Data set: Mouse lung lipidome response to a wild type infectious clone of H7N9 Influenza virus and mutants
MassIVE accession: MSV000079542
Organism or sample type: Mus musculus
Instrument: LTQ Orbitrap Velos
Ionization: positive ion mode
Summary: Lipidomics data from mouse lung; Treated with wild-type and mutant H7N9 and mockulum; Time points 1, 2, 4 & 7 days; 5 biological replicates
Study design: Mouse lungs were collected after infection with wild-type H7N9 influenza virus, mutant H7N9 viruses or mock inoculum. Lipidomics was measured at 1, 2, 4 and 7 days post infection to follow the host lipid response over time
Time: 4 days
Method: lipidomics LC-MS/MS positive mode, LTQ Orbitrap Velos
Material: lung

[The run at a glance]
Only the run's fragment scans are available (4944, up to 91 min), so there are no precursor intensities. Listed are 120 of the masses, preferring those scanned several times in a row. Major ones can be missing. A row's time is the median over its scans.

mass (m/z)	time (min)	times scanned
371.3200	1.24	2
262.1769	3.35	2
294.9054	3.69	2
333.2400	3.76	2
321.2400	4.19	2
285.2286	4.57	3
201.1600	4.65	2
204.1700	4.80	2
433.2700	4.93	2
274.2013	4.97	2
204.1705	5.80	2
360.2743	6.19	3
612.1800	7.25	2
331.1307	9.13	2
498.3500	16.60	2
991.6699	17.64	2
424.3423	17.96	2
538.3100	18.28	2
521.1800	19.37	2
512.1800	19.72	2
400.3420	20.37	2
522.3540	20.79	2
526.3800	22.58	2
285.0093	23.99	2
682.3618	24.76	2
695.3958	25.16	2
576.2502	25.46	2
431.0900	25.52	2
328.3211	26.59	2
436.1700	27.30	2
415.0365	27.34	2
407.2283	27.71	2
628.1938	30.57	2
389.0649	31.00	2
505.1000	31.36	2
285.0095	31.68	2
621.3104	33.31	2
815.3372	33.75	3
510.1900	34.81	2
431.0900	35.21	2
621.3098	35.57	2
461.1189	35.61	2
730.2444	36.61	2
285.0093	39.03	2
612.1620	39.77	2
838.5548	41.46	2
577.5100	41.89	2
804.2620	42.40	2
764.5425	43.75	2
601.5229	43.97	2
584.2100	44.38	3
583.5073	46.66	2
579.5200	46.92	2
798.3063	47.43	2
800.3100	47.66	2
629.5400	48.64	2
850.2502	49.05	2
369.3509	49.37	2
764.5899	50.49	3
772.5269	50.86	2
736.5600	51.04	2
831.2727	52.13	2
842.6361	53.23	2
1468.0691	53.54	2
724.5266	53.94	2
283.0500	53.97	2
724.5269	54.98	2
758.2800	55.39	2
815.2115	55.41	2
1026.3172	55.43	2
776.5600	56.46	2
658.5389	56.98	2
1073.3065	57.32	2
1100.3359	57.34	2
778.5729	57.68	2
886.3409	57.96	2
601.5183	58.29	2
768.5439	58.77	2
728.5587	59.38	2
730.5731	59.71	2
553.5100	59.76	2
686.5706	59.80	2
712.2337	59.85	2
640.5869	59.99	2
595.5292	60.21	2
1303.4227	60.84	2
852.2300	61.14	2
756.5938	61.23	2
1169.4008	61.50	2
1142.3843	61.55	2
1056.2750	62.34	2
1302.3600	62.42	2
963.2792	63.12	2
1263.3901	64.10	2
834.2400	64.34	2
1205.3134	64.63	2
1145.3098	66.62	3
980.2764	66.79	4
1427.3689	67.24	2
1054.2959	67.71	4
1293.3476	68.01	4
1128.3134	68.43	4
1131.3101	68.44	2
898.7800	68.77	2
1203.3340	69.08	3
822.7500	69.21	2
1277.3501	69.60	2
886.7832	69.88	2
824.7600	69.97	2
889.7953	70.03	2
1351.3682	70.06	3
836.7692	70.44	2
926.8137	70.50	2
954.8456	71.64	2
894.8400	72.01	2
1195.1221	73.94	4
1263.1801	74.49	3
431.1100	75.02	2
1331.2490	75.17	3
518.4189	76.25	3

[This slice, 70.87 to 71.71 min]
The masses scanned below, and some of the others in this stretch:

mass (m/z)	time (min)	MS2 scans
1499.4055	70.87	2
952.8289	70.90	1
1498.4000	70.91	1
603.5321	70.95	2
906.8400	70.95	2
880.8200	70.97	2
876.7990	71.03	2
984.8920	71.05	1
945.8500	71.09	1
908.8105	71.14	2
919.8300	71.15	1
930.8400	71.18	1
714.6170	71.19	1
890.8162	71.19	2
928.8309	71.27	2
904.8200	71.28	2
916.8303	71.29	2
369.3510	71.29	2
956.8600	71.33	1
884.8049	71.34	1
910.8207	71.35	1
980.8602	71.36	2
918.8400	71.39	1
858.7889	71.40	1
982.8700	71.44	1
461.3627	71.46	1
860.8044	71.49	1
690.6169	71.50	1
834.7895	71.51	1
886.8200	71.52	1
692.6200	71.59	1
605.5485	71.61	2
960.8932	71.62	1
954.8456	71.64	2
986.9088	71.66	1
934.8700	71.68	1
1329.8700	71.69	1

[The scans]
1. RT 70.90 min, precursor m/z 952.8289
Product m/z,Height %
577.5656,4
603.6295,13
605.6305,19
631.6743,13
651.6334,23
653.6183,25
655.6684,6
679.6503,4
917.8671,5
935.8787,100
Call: The ion is C61H110NO6+. This scan alone may not settle the call. Much of the strong signal is not assigned to this ion.

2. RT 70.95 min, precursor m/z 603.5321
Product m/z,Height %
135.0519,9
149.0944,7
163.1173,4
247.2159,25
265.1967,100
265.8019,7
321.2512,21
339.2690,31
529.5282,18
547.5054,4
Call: Ion formula probably C39H71O4+. This scan alone may not settle the call.

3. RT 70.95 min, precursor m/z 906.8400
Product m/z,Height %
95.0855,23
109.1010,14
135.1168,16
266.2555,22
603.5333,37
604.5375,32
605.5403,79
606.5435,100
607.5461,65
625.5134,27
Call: Ion formula probably C57H110NO6+. The selected precursor is its M+2 isotope peak.

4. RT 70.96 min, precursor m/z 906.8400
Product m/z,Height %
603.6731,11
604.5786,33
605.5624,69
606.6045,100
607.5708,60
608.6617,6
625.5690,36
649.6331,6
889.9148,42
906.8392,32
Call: Ion formula probably C57H110NO6+. The selected precursor is its M+2 isotope peak.

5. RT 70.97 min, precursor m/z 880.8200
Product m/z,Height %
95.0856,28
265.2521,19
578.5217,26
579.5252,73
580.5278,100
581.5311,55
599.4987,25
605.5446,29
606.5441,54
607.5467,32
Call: Ion formula probably C55H108NO6+. The selected precursor is its M+2 isotope peak.

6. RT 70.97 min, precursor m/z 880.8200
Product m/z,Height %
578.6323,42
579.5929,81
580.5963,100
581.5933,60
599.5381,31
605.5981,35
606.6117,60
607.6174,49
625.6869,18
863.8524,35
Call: Ion formula probably C55H108NO6+. The selected precursor is its M+2 isotope peak.

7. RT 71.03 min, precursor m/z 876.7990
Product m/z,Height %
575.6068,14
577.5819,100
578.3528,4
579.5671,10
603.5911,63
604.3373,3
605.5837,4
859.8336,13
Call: The ion is C55H106NO6+. Class: Glycerolipids. This scan alone may not settle the call.

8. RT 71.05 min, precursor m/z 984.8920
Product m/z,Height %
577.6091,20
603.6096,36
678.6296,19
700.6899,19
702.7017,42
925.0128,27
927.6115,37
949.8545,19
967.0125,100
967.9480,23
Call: Ion formula probably C63H118NO6+.

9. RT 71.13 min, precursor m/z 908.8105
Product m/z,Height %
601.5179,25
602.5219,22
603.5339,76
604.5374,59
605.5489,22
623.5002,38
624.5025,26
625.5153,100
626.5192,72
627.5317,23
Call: Formula: undetermined. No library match.

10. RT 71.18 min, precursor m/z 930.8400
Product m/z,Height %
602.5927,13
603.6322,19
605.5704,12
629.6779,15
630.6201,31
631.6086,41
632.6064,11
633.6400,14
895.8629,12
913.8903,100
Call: Ion formula probably C59H110NO6+. The selected precursor is its M+2 isotope peak.

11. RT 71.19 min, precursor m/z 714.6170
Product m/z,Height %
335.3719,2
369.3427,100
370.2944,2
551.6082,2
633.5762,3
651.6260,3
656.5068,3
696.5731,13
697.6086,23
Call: Ion formula probably C49H80NO2+. This scan alone may not settle the call. Much of the strong signal is not assigned to this ion.

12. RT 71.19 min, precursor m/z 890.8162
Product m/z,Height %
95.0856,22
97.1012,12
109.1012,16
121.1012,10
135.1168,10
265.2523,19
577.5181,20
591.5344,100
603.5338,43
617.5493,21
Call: [M+NH4]+ of TG 53:2, C56H104O6 (rule-based lipid annotation).
Annotated peaks: 95.0856 C7H11+ | 97.1012 C7H13+ | 109.1012 C8H13+ | 121.1012 C9H13+ | 135.1168 C10H15+ | 265.2523 C18H33O+ | 577.5181 C37H69O4+ | 591.5344 C38H71O4+ | 603.5338 C39H71O4+ | 617.5493 C40H73O4+

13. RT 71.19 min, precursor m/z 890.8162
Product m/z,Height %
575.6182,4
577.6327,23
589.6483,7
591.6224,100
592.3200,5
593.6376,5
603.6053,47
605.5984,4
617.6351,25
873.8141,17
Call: The ion is C56H108NO6+. This scan alone may not settle the call.

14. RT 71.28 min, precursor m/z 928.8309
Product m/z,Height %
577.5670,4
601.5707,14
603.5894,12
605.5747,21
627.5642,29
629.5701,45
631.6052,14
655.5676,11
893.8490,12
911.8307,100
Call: Ion formula probably C59H110NO6+.
Annotated peaks: 629.5701 C38H77O6+ | 631.6052 C42H79O3+ | 655.5676 C43H75O4+ | 911.8307 C59H109NO5+•

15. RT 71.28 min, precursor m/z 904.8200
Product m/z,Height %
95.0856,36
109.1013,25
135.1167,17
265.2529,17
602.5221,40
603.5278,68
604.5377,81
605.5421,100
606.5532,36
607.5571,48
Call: The ion is C57H108NO6+. The selected precursor is its M+2 isotope peak.

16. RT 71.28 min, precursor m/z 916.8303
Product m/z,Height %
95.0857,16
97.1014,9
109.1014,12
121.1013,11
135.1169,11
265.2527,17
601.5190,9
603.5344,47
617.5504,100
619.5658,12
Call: [M+NH4]+ of TG 55:3, C58H106O6 (rule-based lipid annotation).
Annotated peaks: 95.0857 C7H11+ | 97.1014 C7H13+ | 109.1014 C8H13+ | 121.1013 C9H13+ | 135.1169 C10H15+ | 265.2527 C18H33O+ | 601.5190 C39H69O4+ | 603.5344 C39H71O4+ | 617.5504 C40H73O4+ | 619.5658 C40H75O4+

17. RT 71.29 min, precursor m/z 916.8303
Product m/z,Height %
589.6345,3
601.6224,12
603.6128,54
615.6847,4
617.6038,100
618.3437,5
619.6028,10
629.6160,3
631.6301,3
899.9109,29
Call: Ion formula probably C58H110NO6+.

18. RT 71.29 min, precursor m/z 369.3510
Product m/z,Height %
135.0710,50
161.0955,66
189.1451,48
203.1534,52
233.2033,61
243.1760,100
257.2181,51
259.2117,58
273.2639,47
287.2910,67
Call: The ion is C27H45+. This scan alone may not settle the call. Much of the strong signal is not assigned to this ion.

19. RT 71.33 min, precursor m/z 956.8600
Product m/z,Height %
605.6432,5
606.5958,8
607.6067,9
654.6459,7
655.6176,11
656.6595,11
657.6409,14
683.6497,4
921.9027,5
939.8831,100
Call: Ion formula probably C61H114NO6+. Much of the strong signal is not assigned to this ion.

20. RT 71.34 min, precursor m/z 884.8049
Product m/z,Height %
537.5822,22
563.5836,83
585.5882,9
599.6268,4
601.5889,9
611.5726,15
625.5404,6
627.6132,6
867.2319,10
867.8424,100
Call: Ion formula probably C57H106NO5+. This scan alone may not settle the call.

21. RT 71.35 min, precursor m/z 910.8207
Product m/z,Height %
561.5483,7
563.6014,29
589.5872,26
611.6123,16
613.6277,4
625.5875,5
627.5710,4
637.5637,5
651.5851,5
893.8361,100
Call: Ion formula probably C59H108NO5+. This scan alone may not settle the call. Much of the strong signal is not assigned to this ion.

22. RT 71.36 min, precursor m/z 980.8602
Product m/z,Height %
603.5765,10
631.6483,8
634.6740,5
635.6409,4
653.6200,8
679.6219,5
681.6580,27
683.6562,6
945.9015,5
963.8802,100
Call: Ion formula probably C63H114NO6+. Much of the strong signal is not assigned to this ion.

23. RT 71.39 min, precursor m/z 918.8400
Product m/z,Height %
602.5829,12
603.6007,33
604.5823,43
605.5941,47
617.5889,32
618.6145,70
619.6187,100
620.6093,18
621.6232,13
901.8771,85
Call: Ion formula probably C58H110NO6+. The selected precursor is its M+2 isotope peak.

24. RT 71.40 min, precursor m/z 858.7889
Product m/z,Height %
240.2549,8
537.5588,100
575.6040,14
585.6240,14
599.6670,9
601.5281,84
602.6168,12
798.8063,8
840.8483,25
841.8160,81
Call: Ion formula probably C55H104NO5+. This scan alone may not settle the call.

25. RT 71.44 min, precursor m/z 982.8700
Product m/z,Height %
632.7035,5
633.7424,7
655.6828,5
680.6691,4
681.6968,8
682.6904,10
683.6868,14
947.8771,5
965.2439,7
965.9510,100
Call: Ion formula probably C63H114NO6+. The selected precursor is its M+2 isotope peak.

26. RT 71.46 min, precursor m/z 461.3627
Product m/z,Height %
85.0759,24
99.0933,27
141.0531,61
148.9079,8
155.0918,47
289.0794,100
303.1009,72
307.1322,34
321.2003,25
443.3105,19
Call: Ion formula probably C29H49O4+. This scan alone may not settle the call. Much of the strong signal is not assigned to this ion.

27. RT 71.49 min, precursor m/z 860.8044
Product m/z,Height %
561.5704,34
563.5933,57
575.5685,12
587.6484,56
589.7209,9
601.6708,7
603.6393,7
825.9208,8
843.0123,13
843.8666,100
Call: Ion formula probably C55H106NO5+. This scan alone may not settle the call.

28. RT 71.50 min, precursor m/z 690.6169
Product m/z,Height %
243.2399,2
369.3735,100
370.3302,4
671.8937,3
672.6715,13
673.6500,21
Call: Likely the lipid CE 20:4 (C47H76O2, [M+NH4]+). This scan alone may not settle the call.
Annotated peaks: 369.3735 C24H49O2+

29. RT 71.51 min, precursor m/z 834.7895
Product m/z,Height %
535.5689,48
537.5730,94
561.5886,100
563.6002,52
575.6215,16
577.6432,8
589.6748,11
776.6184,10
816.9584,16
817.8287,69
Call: The ion is C53H104NO5+. This scan alone may not settle the call.

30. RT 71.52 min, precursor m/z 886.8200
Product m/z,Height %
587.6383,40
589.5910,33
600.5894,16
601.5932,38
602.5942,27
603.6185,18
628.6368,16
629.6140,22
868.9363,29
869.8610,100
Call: Ion formula probably C57H108NO5+.

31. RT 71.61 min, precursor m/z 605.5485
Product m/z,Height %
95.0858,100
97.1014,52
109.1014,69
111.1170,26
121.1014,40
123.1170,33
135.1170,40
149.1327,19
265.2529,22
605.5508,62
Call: The ion is C39H73O4+. Class: Glycerolipids.
Annotated peaks: 95.0858 C7H11+ | 97.1014 C7H13+ | 109.1014 C8H13+ | 111.1170 C8H15+ | 121.1014 C9H13+ | 123.1170 C9H15+ | 135.1170 C10H15+ | 149.1327 C11H17+ | 265.2529 C18H33O+ | 605.5508 precursor

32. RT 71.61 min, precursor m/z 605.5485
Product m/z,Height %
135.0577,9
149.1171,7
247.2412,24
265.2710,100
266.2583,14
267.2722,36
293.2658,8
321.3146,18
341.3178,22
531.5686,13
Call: Ion formula probably C39H73O4+.

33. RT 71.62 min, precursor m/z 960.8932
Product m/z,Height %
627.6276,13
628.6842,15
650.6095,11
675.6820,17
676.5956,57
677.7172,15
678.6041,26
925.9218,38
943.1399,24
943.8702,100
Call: The ion is C61H118NO6+.
Annotated peaks: 627.6276 C40H83O4+ | 650.6095 C41H80NO4+ | 677.7172 C46H93O2+ | 678.6041 C42H80NO5+ | 943.8702 C61H115O6+ (loss of NH3)

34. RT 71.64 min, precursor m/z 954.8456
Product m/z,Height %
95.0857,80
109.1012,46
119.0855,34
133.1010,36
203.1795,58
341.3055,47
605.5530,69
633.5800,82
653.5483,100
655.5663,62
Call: The ion is C61H112NO6+. Class: Glycerolipids.
Annotated peaks: 95.0857 C7H11+ | 109.1012 C8H13+ | 119.0855 C9H11+ | 133.1010 C10H13+ | 203.1795 C15H23+ | 341.3055 C21H41O3+ | 633.5800 C41H77O4+ | 653.5483 C43H73O4+ | 655.5663 C43H75O4+

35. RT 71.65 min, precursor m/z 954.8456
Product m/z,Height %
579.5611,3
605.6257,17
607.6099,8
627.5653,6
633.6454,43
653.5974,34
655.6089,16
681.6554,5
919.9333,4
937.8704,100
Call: Ion formula probably C61H112NO6+. This scan alone may not settle the call.

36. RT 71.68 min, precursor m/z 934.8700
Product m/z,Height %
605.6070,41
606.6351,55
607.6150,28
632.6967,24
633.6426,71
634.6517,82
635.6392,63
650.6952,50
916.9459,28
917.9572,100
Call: Ion formula probably C59H114NO6+. The selected precursor is its M+2 isotope peak.

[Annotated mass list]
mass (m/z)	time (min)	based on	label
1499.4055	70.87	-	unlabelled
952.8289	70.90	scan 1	probably C61H110NO6+ (the spectrum may be mixed)
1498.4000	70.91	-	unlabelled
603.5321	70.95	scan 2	tentatively C39H71O4+
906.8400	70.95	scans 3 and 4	perhaps an isotope peak of C57H110NO6+
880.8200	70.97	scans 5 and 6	perhaps an isotope peak of C55H108NO6+
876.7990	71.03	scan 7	probably C55H106NO6+
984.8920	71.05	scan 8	tentatively C63H118NO6+
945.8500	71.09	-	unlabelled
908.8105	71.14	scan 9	unlabelled
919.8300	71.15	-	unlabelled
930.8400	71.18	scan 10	perhaps an isotope peak of C59H110NO6+
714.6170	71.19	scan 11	tentatively C49H80NO2+ (the spectrum may be mixed)
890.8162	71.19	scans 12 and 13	TG 53:2, C56H104O6 [M+NH4]+
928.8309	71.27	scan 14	tentatively C59H110NO6+
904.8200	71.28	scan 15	perhaps an isotope peak of C57H108NO6+
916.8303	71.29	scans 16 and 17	TG 55:3, C58H106O6 [M+NH4]+
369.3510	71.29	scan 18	probably C27H45+ (the spectrum may be mixed)
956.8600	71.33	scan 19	tentatively C61H114NO6+ (the spectrum may be mixed)
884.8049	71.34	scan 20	tentatively C57H106NO5+
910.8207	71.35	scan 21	tentatively C59H108NO5+ (the spectrum may be mixed)
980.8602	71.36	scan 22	tentatively C63H114NO6+ (the spectrum may be mixed)
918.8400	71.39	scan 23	perhaps an isotope peak of C58H110NO6+
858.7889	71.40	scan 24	tentatively C55H104NO5+
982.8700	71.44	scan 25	perhaps an isotope peak of C63H114NO6+
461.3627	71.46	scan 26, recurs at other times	tentatively C29H49O4+ (the spectrum may be mixed) (perhaps background, or a peak's tail)
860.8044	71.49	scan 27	tentatively C55H106NO5+
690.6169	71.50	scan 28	likely CE 20:4, C47H76O2 [M+NH4]+
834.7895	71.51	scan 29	probably C53H104NO5+
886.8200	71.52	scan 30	tentatively C57H108NO5+
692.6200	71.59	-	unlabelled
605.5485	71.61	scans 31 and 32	C39H73O4+
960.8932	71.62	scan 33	C61H118NO6+
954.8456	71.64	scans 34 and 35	C61H112NO6+
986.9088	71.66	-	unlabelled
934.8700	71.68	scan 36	perhaps an isotope peak of C59H114NO6+
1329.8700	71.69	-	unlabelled